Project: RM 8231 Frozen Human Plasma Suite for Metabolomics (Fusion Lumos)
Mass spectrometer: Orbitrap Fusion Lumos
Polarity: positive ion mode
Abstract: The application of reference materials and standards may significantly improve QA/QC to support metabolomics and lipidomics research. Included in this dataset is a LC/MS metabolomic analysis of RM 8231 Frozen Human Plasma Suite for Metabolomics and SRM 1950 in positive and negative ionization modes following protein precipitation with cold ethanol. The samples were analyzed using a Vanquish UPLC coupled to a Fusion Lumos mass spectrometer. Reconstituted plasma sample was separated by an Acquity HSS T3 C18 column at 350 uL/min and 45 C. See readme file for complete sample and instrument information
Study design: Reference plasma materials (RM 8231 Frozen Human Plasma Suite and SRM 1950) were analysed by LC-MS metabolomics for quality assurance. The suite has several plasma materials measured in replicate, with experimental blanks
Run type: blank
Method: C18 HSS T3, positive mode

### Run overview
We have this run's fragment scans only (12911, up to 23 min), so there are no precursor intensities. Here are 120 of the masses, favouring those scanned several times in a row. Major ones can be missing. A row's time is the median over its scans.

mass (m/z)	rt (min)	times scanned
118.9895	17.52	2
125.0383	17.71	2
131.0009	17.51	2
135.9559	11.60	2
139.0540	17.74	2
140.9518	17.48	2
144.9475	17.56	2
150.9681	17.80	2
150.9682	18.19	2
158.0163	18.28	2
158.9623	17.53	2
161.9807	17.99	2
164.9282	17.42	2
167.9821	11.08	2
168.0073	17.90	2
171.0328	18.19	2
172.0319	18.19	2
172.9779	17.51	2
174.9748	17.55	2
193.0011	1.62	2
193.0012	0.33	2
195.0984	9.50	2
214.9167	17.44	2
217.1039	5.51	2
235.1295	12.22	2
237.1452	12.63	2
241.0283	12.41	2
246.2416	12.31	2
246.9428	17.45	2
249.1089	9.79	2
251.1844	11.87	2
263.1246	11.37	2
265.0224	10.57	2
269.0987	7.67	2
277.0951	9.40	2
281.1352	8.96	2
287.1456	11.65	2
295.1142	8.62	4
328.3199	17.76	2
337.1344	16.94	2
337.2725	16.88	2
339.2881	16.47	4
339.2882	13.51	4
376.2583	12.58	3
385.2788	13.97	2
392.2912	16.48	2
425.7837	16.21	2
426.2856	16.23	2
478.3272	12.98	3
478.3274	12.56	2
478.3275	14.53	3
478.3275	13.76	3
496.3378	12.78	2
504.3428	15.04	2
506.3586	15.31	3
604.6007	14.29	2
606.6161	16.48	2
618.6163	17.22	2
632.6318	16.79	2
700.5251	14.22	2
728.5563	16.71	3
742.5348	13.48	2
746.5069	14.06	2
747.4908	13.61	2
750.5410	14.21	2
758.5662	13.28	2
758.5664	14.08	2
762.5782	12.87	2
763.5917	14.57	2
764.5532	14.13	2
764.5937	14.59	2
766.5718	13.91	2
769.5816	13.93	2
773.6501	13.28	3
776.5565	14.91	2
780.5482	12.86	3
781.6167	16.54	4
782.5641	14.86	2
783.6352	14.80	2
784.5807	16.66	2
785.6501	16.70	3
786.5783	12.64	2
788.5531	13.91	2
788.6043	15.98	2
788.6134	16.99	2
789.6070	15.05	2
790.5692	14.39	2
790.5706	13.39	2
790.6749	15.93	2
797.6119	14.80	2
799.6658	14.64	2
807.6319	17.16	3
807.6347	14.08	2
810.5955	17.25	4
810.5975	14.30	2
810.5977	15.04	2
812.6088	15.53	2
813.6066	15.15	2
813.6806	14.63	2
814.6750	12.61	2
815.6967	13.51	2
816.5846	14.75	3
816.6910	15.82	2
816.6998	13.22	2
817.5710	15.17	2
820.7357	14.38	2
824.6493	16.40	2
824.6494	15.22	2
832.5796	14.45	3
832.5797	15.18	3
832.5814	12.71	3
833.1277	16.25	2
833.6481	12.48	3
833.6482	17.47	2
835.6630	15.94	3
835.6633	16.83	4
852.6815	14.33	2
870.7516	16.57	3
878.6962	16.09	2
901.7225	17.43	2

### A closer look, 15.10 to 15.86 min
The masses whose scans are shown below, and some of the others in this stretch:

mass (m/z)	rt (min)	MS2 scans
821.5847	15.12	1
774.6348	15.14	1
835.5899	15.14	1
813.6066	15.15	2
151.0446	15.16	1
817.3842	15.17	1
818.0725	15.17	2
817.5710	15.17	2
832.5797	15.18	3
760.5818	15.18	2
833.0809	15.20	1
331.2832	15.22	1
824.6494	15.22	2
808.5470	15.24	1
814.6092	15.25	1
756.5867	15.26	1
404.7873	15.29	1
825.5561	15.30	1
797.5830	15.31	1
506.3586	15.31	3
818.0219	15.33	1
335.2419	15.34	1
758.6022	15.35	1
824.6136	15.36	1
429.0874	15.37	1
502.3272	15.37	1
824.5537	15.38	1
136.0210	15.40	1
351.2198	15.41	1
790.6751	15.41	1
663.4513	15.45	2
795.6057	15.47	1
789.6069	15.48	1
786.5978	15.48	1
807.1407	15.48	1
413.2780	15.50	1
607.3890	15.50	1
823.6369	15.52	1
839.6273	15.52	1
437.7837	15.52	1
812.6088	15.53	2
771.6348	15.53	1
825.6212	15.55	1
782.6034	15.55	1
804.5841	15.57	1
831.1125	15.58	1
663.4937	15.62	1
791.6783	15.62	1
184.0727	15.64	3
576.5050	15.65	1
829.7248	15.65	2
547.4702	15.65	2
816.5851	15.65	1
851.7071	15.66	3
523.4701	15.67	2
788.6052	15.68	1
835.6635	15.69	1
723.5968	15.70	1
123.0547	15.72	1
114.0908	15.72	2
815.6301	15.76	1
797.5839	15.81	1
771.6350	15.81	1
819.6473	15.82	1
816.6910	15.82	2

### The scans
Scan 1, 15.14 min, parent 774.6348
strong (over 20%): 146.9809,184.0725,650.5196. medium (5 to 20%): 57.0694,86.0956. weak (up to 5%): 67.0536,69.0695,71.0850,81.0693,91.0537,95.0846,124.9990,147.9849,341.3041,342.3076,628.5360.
C44H89NO7P+; most likely C44H88NO7P as [M+H]+. No structure assigned. (p = 0.96).
Fragment ions: 184.0725 C5H15NO4P+ | 124.9990 C2H6O4P+ | 86.0956 C5H12N+ | 57.0694 C4H9+

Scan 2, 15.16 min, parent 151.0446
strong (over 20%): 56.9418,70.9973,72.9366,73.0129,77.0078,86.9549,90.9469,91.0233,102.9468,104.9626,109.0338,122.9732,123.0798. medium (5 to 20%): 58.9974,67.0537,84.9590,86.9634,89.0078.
Precursor loses C2H2O to 109.0338, C2H4O2 to 91.0233.

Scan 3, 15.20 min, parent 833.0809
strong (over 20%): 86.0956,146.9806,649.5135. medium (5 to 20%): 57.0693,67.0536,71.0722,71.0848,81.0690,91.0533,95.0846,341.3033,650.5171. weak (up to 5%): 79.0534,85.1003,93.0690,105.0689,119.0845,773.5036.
Low-mass fragments fit 95.0846 C7H11+, 91.0533 C7H7+, 86.0956 C5H12N+, 81.0690 C6H9+, 71.0848 C5H11+, 67.0536 C5H7+, 57.0693 C4H9+.

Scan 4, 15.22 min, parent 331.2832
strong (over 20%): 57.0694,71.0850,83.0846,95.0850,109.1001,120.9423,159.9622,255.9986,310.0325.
Ion formula C19H39O4+; adduct and structure open. (p = 1.00).
Fragment ions: 109.1001 C8H13+ | 95.0850 C7H11+ | 83.0846 C6H11+ | 71.0850 C5H11+ | 57.0694 C4H9+

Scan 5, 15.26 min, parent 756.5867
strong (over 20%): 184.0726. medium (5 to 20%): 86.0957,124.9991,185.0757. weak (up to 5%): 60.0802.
Ion formula C43H83NO7P+; adduct and structure open. (p = 0.99). Class: Glycerophospholipids.
Fragment ions: 184.0726 C5H15NO4P+ | 124.9991 C2H6O4P+ | 86.0957 C5H12N+

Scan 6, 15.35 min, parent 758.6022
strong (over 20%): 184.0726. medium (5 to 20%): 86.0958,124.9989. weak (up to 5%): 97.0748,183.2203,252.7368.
Ion formula C43H85NO7P+; adduct and structure open. (p = 0.99).
Fragment ions: 184.0726 C5H15NO4P+ | 124.9989 C2H6O4P+ | 86.0958 C5H12N+

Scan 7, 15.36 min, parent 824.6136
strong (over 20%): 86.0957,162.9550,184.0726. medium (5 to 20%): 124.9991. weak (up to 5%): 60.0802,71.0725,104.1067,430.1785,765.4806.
Ion formula C47H87NO8P+; adduct and structure open. (p = 0.99). Class: Glycerophospholipids.
Fragment ions: 184.0726 C5H15NO4P+ | 124.9991 C2H6O4P+ | 86.0957 C5H12N+

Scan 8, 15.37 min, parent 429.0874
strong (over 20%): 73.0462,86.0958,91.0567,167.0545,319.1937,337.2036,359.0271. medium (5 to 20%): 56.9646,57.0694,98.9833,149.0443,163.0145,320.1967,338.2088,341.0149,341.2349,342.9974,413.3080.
Reads as metal adduct ion. (p = 0.78)

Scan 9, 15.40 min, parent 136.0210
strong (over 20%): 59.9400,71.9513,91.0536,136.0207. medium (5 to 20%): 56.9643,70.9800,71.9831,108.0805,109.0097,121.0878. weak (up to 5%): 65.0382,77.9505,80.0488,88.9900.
Ion formula probably C7H6NS+. The call may need more than this one scan.

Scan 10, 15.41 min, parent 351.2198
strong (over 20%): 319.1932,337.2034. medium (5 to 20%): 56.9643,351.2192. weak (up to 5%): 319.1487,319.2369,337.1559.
Precursor loses CH4O to 319.1932. Ranked ion formulas (unconfirmed): C18H31N4OS+, score 0.09.

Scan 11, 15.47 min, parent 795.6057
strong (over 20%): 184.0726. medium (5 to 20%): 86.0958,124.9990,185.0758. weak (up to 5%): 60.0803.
Probably PC O-38:5, C46H84NO7P, as [M+H]+. What was isolated is the M+1 isotope of that ion. (p = 0.90)

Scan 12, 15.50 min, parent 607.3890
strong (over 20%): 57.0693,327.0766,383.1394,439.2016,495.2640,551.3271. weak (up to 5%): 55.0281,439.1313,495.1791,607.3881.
C38H56O4P+; most likely C38H55O4P as [M+H]+. No structure assigned. (p = 0.97). Class: Organic phosphoric acids and derivatives.
Fragment ions: 607.3881 C38H56O4P+ (precursor) | 495.2640 C30H40O4P+ (loss of C8H16) | 439.2016 C26H32O4P+ (loss of C12H24) | 327.0766 C18H16O4P+ | 57.0693 C4H9+
Chance of each structure for C38H55O4P [M+H]+: CC(C)(C)c1ccc(OP(=O)(Oc2ccc(C(C)(C)C)cc2C(C)(C)C)Oc2ccc(C(C)(C)C)cc2C(C)(C)C)cc1 (in silico), p=0.15 | (2-tert-butylphenyl) bis(2,4-ditert-butylphenyl) phosphate, CC(C)(C)c1ccc(OP(=O)(Oc2ccccc2C(C)(C)C)Oc2ccc(C(C)(C)C)cc2C(C)(C)C)c(C(C)(C)C)c1, p=0.14 | something else, p=0.71

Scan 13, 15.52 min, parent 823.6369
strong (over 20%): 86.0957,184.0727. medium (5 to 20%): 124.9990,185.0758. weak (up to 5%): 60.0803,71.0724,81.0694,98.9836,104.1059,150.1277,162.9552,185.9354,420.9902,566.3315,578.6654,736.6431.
A weak lead: PC O-40:5, C48H88NO7P, [M+H]+. What was isolated is the M+1 isotope of that ion. (p = 0.64)

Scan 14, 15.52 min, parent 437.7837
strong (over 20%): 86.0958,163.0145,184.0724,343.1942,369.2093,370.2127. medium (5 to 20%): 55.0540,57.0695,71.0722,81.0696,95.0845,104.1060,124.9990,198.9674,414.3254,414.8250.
Low-mass fragments fit 104.1060 C5H14NO+, 95.0845 C7H11+, 86.0958 C5H12N+, 81.0696 C6H9+, 57.0695 C4H9+, 55.0540 C4H7+.

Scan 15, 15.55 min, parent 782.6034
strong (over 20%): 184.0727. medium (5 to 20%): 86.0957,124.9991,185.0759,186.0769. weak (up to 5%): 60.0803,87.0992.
Ion formula probably C45H85NO7P+. (p = 0.85).
Fragment ions: 184.0727 C5H15NO4P+ | 124.9991 C2H6O4P+ | 86.0957 C5H12N+

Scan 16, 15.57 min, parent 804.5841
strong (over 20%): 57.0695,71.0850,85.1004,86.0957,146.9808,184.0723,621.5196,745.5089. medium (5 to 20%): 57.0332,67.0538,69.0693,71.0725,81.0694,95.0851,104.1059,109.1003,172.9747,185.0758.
Ion formula probably C45H84NNaO7P+. (p = 0.59).
Fragment ions: 745.5089 C42H75NaO7P+ (loss of C3H9N) | 146.9808 C2H5NaO4P+ | 109.1003 C8H13+ | 104.1059 C5H14NO+ | 95.0851 C7H11+ | 86.0957 C5H12N+ | 85.1004 C6H13+ | 81.0694 C6H9+ | 71.0850 C5H11+ | 69.0693 C5H9+ | 67.0538 C5H7+ | 57.0695 C4H9+ | 57.0332 C3H5O+

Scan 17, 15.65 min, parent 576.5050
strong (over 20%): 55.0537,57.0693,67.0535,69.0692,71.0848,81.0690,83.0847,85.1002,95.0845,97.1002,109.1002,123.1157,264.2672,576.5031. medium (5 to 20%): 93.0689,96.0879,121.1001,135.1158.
Ion formula probably C37H67O4+.

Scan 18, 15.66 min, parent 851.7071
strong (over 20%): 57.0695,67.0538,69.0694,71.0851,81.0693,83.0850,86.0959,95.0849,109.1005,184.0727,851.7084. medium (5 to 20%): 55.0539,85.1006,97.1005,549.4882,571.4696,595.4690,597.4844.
Low-mass fragments fit 109.1005 C8H13+, 97.1005 C7H13+, 95.0849 C7H11+, 86.0959 C5H12N+, 85.1006 C6H13+, 83.0850 C6H11+, 81.0693 C6H9+, 71.0851 C5H11+, 69.0694 C5H9+, 67.0538 C5H7+, 57.0695 C4H9+, 55.0539 C4H7+.

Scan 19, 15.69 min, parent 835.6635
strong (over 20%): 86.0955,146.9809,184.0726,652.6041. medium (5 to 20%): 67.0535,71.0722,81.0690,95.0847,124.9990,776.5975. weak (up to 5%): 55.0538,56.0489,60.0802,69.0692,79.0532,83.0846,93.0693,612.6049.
Ion formula C47H93N2NaO6P+; adduct and structure open. (p = 0.92).
Fragment ions: 146.9809 C2H5NaO4P+ | 95.0847 C7H11+ | 86.0955 C5H12N+ | 81.0690 C6H9+ | 67.0535 C5H7+ | 56.0489 C3H6N+

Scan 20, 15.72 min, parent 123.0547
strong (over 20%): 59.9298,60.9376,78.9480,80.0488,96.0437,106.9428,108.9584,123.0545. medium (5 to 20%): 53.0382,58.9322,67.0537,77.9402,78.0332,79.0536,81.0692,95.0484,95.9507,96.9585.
[M+H]+ of C6H6N2O: Nicotinamide, NC(=O)c1cccnc1.

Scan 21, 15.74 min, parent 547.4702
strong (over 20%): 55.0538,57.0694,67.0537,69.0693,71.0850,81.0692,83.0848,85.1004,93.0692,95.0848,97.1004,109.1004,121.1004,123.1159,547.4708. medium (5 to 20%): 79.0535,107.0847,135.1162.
C35H63O4+; most likely C35H64O5 as [M+H-H2O]+. No structure assigned. (p = 0.94).
Fragment ions: 547.4708 C35H63O4+ (precursor) | 135.1162 C10H15+ | 123.1159 C9H15+ | 121.1004 C9H13+ | 109.1004 C8H13+ | 107.0847 C8H11+ | 97.1004 C7H13+ | 95.0848 C7H11+ | 93.0692 C7H9+ | 85.1004 C6H13+ | 83.0848 C6H11+ | 81.0692 C6H9+ | 79.0535 C6H7+ | 71.0850 C5H11+ | 69.0693 C5H9+ | 67.0537 C5H7+ | 57.0694 C4H9+ | 55.0538 C4H7+

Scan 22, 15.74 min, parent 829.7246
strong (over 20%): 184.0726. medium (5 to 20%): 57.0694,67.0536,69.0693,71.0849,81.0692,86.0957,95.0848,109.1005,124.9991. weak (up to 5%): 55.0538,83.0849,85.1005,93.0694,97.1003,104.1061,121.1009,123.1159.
Low-mass fragments fit 109.1005 C8H13+, 95.0848 C7H11+, 86.0957 C5H12N+, 81.0692 C6H9+, 71.0849 C5H11+, 69.0693 C5H9+, 67.0536 C5H7+, 57.0694 C4H9+.

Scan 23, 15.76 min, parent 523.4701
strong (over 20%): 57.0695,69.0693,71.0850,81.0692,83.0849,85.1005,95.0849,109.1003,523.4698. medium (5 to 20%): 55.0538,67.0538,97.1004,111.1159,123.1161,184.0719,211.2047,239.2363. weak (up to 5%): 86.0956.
Ion formula C33H63O4+; adduct and structure open. (p = 1.00). Class: Glycerolipids.
Fragment ions: 523.4698 C33H63O4+ (precursor) | 211.2047 C14H27O+ | 123.1161 C9H15+ | 111.1159 C8H15+ | 109.1003 C8H13+ | 97.1004 C7H13+ | 95.0849 C7H11+ | 85.1005 C6H13+ | 83.0849 C6H11+ | 81.0692 C6H9+ | 71.0850 C5H11+ | 69.0693 C5H9+ | 67.0538 C5H7+ | 57.0695 C4H9+ | 55.0538 C4H7+

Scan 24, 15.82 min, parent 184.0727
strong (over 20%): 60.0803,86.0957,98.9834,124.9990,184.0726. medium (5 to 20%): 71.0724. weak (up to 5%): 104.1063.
Ion formula C5H15NO4P+; adduct and structure open. Possibly formed in the source. (p = 1.00).
Fragment ions: 184.0726 C5H15NO4P+ (precursor) | 124.9990 C2H6O4P+ (loss of C3H9N) | 104.1063 C5H14NO+ (loss of HPO3) | 98.9834 H4O4P+ (loss of C5H11N) | 86.0957 C5H12N+ (loss of H3PO4) | 60.0803 C3H10N+ (loss of C2H5O4P)

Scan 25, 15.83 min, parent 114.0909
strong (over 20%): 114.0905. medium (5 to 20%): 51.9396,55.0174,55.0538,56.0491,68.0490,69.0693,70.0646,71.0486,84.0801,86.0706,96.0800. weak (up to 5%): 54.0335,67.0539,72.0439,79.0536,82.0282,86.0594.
Ion formula C6H12NO+; adduct and structure open. (p = 1.00).
Fragment ions: 114.0905 C6H12NO+ (precursor) | 96.0800 C6H10N+ (loss of H2O) | 86.0594 C4H8NO+ (loss of C2H4) | 84.0801 C5H10N+ (loss of CH2O) | 79.0536 C6H7+ (loss of H2O + NH3) | 72.0439 C3H6NO+ (loss of C3H6) | 71.0486 C4H7O+ (loss of C2H5N) | 70.0646 C4H8N+ (loss of C2H4O) | 69.0693 C5H9+ (loss of CH3NO) | 68.0490 C4H6N+ (loss of C2H6O) | 67.0539 C5H7+ (loss of CH5NO) | 56.0491 C3H6N+ (loss of C3H6O) | 55.0538 C4H7+ (loss of C2H5NO) | 55.0174 C3H3O+ (loss of C3H9N) | 54.0335 C3H4N+ (loss of C3H8O)

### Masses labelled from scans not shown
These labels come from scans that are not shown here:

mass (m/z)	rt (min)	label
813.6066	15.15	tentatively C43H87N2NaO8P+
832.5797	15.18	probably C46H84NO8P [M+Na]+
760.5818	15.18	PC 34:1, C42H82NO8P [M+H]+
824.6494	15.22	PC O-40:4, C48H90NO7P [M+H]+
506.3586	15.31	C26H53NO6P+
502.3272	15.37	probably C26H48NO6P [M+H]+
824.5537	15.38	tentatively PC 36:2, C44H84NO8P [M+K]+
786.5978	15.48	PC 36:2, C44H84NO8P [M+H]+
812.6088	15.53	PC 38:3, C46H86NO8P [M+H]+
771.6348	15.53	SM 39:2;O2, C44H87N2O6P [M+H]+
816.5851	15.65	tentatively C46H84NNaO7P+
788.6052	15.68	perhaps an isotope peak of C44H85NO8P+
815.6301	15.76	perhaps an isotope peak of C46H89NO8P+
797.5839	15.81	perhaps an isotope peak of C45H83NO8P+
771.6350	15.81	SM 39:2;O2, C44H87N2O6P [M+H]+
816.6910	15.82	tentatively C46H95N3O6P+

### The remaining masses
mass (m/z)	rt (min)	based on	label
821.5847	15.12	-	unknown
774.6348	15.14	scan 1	probably C44H88NO7P [M+H]+
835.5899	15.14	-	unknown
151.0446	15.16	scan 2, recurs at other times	unknown (perhaps background, or a peak's tail)
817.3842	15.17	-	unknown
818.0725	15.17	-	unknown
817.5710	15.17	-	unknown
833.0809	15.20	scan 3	unknown
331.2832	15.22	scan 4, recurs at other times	C19H39O4+ (perhaps background, or a peak's tail)
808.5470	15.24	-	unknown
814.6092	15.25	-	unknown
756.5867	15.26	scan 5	C43H83NO7P+
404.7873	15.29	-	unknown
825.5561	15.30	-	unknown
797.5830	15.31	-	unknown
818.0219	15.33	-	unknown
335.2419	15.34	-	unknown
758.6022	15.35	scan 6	C43H85NO7P+
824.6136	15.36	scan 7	C47H87NO8P+
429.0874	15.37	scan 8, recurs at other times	probably a metal adduct ion (perhaps background, or a peak's tail)
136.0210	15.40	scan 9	tentatively C7H6NS+
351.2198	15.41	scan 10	unknown
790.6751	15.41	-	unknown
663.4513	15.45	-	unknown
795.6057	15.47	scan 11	perhaps an isotope peak of C46H85NO7P+
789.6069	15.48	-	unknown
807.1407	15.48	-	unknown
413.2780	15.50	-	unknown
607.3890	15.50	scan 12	probably C38H55O4P [M+H]+
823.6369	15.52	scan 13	perhaps an isotope peak of C48H89NO7P+
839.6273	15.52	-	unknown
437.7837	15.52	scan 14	unknown
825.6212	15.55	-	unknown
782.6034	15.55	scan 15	tentatively C45H85NO7P+
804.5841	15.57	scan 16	tentatively C45H84NNaO7P+
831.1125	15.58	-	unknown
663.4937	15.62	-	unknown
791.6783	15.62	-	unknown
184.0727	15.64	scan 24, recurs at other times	C5H15NO4P+ (perhaps background, or a peak's tail)
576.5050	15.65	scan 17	perhaps an isotope peak of C37H67O4+
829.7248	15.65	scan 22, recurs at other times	unknown (perhaps background, or a peak's tail)
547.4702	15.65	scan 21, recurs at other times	probably C35H64O5 [M+H-H2O]+ (perhaps background, or a peak's tail)
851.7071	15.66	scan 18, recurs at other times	unknown (perhaps background, or a peak's tail)
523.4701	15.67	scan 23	C33H63O4+
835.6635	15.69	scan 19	C47H93N2NaO6P+
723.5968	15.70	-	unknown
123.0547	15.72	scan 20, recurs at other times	likely Nicotinamide, C6H6N2O [M+H]+ (perhaps background, or a peak's tail)
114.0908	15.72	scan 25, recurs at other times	C6H12NO+ (perhaps background, or a peak's tail)
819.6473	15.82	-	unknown